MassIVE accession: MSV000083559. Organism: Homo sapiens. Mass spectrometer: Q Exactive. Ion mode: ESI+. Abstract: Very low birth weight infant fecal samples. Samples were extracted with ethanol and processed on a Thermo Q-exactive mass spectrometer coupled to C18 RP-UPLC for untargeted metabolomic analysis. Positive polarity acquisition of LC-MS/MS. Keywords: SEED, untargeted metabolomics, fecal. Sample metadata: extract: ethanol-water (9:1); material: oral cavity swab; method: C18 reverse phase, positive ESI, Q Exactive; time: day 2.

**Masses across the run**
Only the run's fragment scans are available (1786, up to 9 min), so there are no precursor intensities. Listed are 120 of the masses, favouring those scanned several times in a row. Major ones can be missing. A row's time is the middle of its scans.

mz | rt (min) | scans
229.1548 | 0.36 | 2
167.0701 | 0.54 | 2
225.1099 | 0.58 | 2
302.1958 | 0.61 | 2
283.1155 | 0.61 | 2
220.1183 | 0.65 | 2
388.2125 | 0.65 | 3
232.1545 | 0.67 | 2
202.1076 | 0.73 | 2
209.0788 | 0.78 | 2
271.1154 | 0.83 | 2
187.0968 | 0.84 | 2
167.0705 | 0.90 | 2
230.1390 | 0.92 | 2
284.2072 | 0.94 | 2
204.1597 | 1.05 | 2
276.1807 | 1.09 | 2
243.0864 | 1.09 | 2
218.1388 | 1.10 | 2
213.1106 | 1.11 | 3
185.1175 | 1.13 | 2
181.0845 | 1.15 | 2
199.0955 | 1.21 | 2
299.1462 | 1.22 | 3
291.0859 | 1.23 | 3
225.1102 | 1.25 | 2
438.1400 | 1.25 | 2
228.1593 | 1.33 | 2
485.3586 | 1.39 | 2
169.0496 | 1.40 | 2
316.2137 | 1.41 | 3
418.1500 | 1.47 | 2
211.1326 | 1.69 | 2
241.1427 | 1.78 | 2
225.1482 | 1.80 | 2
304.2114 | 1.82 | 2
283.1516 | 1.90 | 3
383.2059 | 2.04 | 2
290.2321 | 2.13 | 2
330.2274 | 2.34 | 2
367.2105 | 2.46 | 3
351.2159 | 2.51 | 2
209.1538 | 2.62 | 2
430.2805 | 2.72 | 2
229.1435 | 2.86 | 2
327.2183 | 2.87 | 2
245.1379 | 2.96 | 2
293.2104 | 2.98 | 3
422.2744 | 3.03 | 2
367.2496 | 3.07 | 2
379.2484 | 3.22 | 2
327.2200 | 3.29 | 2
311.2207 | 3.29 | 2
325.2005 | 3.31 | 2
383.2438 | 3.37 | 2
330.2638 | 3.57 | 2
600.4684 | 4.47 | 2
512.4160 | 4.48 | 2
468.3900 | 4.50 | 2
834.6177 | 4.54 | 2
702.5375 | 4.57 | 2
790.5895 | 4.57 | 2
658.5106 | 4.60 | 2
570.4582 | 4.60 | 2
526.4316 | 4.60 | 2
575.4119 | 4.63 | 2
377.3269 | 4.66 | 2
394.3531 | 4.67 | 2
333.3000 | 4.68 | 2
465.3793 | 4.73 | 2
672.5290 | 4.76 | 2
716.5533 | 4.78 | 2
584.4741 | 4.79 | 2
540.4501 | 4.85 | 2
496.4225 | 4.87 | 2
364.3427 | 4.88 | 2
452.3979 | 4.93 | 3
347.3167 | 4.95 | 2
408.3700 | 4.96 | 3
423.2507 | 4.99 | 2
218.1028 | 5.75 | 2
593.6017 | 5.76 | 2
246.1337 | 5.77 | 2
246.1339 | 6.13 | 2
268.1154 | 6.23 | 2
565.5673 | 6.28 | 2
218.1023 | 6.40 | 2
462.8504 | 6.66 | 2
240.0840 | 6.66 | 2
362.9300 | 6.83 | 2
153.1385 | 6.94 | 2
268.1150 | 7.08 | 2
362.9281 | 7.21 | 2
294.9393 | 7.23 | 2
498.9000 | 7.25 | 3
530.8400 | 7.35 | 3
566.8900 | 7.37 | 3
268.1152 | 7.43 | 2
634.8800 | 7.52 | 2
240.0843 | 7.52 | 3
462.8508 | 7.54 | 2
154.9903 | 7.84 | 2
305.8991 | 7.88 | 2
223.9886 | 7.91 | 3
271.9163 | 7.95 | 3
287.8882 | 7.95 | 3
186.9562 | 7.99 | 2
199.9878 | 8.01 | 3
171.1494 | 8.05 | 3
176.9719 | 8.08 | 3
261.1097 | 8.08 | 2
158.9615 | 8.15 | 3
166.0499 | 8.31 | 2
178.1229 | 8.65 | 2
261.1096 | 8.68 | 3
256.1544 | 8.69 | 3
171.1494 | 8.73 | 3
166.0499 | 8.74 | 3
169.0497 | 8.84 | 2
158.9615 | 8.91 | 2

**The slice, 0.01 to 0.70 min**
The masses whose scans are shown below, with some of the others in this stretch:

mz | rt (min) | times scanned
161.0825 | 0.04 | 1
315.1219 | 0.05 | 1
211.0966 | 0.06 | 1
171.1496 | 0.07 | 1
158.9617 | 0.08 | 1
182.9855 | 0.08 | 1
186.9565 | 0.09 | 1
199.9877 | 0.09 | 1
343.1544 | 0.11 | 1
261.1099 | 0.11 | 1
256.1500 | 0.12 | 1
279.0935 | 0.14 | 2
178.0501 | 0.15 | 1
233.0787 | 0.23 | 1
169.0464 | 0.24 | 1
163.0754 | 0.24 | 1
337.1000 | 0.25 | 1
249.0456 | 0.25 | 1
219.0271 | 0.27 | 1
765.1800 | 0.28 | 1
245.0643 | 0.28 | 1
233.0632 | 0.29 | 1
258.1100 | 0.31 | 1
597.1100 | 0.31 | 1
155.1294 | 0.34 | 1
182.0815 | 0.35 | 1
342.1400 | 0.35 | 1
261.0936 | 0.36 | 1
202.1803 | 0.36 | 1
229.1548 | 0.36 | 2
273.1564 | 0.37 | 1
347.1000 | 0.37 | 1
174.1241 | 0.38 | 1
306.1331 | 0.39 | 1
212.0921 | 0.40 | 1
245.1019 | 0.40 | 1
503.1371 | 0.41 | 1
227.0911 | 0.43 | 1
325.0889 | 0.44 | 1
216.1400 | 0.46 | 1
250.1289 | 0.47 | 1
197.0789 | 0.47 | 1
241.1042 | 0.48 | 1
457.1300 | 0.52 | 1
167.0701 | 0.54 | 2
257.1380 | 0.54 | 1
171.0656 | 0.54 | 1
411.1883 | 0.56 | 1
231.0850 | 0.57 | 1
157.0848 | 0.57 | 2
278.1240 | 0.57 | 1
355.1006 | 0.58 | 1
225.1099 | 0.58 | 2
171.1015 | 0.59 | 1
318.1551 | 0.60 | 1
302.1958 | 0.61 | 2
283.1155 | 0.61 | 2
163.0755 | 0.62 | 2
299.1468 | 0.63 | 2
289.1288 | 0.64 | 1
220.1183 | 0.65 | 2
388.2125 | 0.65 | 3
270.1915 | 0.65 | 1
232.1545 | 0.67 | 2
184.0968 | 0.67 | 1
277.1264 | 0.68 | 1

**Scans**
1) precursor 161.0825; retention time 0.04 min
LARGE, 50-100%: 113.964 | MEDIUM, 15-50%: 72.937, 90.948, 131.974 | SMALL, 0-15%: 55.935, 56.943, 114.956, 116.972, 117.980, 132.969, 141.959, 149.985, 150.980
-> Likely inorganic or metal-containing ion.

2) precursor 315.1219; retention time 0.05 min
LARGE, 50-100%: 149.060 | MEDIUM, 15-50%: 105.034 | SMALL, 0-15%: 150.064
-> Likely Diethylene glycol dibenzoate, O=C(OCCOCCOC(=O)c1ccccc1)c1ccccc1 (C18H18O5, [M+H]+).
Peak assignments: 149.060 C9H9O2+ (*CCOC(=O)c1ccccc1); 105.034 C7H5O+ benzoyl
Chance of each structure for C18H18O5 [M+H]+: Diethylene glycol dibenzoate, O=C(OCCOCCOC(=O)c1ccccc1)c1ccccc1, p=0.84; not listed, p=0.16

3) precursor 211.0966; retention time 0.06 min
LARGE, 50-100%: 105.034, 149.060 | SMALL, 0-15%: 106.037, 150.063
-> [M+H]+ of C11H14O4; a weak lead is 2-(2-Hydroxyethoxy)ethyl benzoate, O=C(OCCOCCO)c1ccccc1 or something close to it. Class: Benzene and substituted derivatives.
Peak assignments: 149.060 C9H9O2+ (C2H6O2 lost); 105.034 C7H5O+ (C4H10O3 lost)
Chance of each structure for C11H14O4 [M+H]+: 2-(2-Hydroxyethoxy)ethyl benzoate, O=C(OCCOCCO)c1ccccc1, p=0.44; not listed, p=0.56

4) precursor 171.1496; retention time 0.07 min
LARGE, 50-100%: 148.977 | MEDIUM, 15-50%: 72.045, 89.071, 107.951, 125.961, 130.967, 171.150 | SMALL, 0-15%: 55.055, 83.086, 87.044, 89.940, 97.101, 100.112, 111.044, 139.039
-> Best ion formula, uncertain: C9H19N2O+. Much of the strong signal is not assigned to this ion.

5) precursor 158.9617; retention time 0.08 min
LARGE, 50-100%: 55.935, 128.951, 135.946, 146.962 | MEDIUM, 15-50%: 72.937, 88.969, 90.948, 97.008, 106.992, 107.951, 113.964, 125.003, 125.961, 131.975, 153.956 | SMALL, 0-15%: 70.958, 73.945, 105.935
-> Likely salt cluster ion.

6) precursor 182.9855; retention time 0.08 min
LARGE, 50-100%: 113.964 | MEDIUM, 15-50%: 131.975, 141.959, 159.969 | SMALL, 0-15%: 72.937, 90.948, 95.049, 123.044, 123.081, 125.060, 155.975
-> Likely inorganic or metal-containing ion.

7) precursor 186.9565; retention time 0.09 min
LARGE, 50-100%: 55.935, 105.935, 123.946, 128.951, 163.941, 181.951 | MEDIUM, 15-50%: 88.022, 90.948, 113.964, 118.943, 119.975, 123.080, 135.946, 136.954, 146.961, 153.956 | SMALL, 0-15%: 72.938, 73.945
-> Likely inorganic or metal-containing ion.

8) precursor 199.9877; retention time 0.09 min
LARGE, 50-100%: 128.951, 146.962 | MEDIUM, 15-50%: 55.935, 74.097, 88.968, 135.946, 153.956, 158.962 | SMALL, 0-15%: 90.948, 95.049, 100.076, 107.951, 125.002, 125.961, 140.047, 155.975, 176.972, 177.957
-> Likely inorganic or metal-containing ion.

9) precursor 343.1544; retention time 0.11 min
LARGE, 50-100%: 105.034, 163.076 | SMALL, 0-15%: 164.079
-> Tentatively Di(propylene glycol) dibenzoate, CC(COCC(C)OC(=O)c1ccccc1)OC(=O)c1ccccc1 (C20H22O5, [M+H]+). Class: Benzene and substituted derivatives.
Peak assignments: 163.076 C10H11O2+ (C10H12O3 lost); 105.034 C7H5O+
Chance of each structure for C20H22O5 [M+H]+: Di(propylene glycol) dibenzoate, CC(COCC(C)OC(=O)c1ccccc1)OC(=O)c1ccccc1, p=0.61; 2-(2-benzoyloxypropoxy)propyl benzoate, CC(COC(=O)c1ccccc1)OCC(C)OC(=O)c1ccccc1, p=0.11; 3-(3-benzoyloxypropoxy)propyl benzoate, O=C(OCCCOCCCOC(=O)c1ccccc1)c1ccccc1, p=0.10; 2-(1-benzoyloxypropan-2-yloxy)propyl benzoate, CC(COC(=O)c1ccccc1)OC(C)COC(=O)c1ccccc1, p=0.09; not listed, p=0.09

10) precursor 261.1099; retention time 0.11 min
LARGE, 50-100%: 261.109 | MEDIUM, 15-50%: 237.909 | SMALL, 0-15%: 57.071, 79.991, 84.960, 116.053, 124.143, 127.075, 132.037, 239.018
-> Likely inorganic or metal-containing ion. A better scan would help confirm this.

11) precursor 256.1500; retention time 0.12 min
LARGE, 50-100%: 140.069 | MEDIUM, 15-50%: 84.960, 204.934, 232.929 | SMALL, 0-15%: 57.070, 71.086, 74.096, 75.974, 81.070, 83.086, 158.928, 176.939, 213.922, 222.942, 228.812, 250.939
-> Small ions: 83.086 C6H11+, 71.086 C5H11+.

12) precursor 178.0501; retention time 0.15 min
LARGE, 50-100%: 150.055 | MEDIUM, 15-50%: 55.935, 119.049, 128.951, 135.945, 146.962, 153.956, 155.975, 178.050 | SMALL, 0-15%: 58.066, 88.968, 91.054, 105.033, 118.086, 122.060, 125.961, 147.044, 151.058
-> Best ion formula, uncertain: C9H8NO3+.

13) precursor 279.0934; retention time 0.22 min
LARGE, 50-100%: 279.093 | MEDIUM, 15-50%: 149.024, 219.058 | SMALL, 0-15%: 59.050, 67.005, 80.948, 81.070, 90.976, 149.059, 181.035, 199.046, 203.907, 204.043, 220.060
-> Ion formula C18H16OP+; adduct and structure open.

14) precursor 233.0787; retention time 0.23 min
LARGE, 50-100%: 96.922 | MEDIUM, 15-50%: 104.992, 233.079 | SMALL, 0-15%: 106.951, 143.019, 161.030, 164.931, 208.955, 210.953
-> Ion formula C11H14NaO4+; adduct and structure open. This ion alone may not settle the call. Much of the strong signal is not assigned to this ion.

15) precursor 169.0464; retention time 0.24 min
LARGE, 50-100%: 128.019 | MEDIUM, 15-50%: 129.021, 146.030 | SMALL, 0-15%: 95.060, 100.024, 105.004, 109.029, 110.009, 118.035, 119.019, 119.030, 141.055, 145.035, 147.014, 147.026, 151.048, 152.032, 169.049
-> Probably not a sample metabolite as such: magnesium adduct ion, MgC5H9N2O3+.

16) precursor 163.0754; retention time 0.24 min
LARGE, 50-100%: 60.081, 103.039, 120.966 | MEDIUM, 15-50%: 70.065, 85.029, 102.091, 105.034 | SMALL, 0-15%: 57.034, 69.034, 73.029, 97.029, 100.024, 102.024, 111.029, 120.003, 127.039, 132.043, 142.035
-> Losses from the precursor: C6H6 to 85.029. Small ions: 85.029 C4H5O2+, 70.065 C4H8N+, 60.081 C3H10N+, 57.034 C3H5O+.

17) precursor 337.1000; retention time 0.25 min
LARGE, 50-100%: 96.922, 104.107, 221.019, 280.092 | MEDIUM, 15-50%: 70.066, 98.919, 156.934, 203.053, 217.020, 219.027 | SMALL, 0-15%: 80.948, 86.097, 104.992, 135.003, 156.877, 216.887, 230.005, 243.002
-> Probably not a sample metabolite as such: iron adduct ion, FeC12H27NO4S+.

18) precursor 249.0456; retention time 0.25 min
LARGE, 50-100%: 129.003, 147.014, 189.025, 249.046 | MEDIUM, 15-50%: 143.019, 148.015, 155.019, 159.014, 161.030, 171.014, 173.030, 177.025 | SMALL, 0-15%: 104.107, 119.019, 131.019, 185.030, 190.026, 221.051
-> Losses from the precursor: CO to 221.051, C2H4O2 to 189.025. Formula candidates: C6H9N4O7+ 0.14.

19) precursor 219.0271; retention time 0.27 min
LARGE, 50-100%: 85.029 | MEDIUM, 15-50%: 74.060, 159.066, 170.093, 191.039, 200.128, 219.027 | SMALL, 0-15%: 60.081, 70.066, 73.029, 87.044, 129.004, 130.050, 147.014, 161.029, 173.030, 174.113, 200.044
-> Best ion formula, uncertain: C6H12KO6+. A better scan would help confirm this.

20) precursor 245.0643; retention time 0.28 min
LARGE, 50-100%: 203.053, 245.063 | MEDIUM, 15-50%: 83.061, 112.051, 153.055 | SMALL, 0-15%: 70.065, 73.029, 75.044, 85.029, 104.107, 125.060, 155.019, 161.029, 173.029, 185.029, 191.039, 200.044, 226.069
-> Losses from the precursor: C2H2O to 203.053. Small ions: 85.029 C4H5O2+, 83.061 C4H7N2+, 75.044 C3H7O2+, 73.029 C3H5O2+, 70.065 C4H8N+.

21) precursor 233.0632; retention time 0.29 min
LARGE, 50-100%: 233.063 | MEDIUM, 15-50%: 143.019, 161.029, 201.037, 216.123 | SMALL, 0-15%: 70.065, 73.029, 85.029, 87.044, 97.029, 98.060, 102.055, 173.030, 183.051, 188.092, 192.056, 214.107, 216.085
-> Losses from the precursor: CH4O to 201.037. Small ions: 102.055 C4H8NO2+, 87.044 C4H7O2+, 73.029 C3H5O2+, 70.065 C4H8N+.

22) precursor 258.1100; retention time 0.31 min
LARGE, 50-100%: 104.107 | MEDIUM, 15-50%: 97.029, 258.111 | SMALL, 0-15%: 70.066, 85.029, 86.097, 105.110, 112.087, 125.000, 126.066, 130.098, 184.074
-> Small ions: 104.107 C5H14NO+, 86.097 C5H12N+, 85.029 C4H5O2+, 70.066 C4H8N+. Formula candidates: C8H21NO6P+ 0.22. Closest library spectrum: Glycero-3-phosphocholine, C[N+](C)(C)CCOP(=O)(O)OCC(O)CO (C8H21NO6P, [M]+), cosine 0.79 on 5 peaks; too weak to name it.

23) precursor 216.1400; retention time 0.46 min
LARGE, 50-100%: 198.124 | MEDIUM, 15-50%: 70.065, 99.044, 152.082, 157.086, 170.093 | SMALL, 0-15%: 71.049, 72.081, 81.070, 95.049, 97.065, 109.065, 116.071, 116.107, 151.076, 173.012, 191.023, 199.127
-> Small ions: 81.070 C6H9+, 72.081 C4H10N+, 70.065 C4H8N+.

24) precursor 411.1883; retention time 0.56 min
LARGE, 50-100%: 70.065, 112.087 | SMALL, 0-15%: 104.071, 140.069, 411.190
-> Small ions: 104.071 C4H10NO2+, 70.065 C4H8N+.

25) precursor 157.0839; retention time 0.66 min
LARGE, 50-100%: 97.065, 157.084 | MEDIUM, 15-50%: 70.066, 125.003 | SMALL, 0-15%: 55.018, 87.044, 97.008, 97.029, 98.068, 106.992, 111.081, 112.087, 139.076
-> Small ions: 87.044 C4H7O2+.

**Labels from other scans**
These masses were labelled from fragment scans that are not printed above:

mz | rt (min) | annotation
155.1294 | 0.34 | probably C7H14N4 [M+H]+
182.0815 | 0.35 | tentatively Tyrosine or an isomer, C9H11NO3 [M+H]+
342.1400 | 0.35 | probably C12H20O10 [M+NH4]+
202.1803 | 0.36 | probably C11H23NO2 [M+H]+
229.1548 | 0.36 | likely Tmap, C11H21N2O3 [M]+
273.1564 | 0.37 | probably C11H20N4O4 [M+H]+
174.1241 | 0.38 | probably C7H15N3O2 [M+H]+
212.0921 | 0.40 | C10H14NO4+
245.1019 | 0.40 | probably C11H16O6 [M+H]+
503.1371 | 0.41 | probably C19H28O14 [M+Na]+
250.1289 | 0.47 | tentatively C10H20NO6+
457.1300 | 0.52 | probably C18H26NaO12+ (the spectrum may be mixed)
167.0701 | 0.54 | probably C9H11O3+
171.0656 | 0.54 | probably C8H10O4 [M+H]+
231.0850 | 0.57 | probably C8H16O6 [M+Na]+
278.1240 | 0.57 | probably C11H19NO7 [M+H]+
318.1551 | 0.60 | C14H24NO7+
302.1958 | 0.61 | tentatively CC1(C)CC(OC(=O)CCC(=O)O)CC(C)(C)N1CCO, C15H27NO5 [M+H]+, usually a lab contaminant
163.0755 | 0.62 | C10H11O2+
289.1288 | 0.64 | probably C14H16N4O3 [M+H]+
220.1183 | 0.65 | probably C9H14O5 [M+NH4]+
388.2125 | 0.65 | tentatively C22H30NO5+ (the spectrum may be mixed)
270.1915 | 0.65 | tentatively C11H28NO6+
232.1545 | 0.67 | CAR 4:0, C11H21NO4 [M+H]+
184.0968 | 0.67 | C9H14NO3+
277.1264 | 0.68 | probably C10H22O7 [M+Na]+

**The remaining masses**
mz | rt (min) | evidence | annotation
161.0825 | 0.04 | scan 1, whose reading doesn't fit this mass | unlabelled
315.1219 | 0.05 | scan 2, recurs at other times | likely Diethylene glycol dibenzoate, C18H18O5 [M+H]+, usually a lab contaminant (perhaps background, or a peak's tail)
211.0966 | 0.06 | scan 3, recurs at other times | tentatively 2-(2-Hydroxyethoxy)ethyl benzoate or an isomer, C11H14O4 [M+H]+, usually a lab contaminant (perhaps background, or a peak's tail)
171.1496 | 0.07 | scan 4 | tentatively C9H19N2O+ (the spectrum may be mixed)
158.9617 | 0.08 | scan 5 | probably a salt cluster ion
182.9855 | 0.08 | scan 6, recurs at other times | probably an inorganic or metal-containing ion (perhaps background, or a peak's tail)
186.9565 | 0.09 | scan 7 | probably an inorganic or metal-containing ion
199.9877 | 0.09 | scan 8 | probably an inorganic or metal-containing ion
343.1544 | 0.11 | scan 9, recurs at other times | tentatively Di(propylene glycol) dibenzoate, C20H22O5 [M+H]+, usually a lab contaminant (perhaps background, or a peak's tail)
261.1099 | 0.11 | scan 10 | probably an inorganic or metal-containing ion
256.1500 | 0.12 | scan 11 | unlabelled
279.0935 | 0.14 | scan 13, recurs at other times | probably C18H16OP+ (perhaps background, or a peak's tail)
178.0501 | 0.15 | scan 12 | tentatively C9H8NO3+
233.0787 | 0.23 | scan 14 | probably C11H14NaO4+ (the spectrum may be mixed)
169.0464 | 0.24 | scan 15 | probably a magnesium adduct ion
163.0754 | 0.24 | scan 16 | unlabelled
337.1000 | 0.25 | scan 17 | probably an iron adduct ion
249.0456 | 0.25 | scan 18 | unlabelled
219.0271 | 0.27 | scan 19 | tentatively C6H12KO6+
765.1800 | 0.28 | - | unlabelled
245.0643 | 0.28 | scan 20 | unlabelled
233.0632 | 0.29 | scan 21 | unlabelled
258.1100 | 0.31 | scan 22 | unlabelled
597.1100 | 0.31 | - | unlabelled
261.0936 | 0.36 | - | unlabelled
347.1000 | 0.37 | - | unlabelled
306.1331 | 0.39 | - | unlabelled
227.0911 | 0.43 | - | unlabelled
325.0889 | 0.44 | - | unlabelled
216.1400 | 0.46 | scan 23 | unlabelled
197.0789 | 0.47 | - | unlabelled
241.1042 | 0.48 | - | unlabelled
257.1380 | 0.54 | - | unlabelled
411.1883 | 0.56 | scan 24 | unlabelled
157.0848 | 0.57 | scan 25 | unlabelled
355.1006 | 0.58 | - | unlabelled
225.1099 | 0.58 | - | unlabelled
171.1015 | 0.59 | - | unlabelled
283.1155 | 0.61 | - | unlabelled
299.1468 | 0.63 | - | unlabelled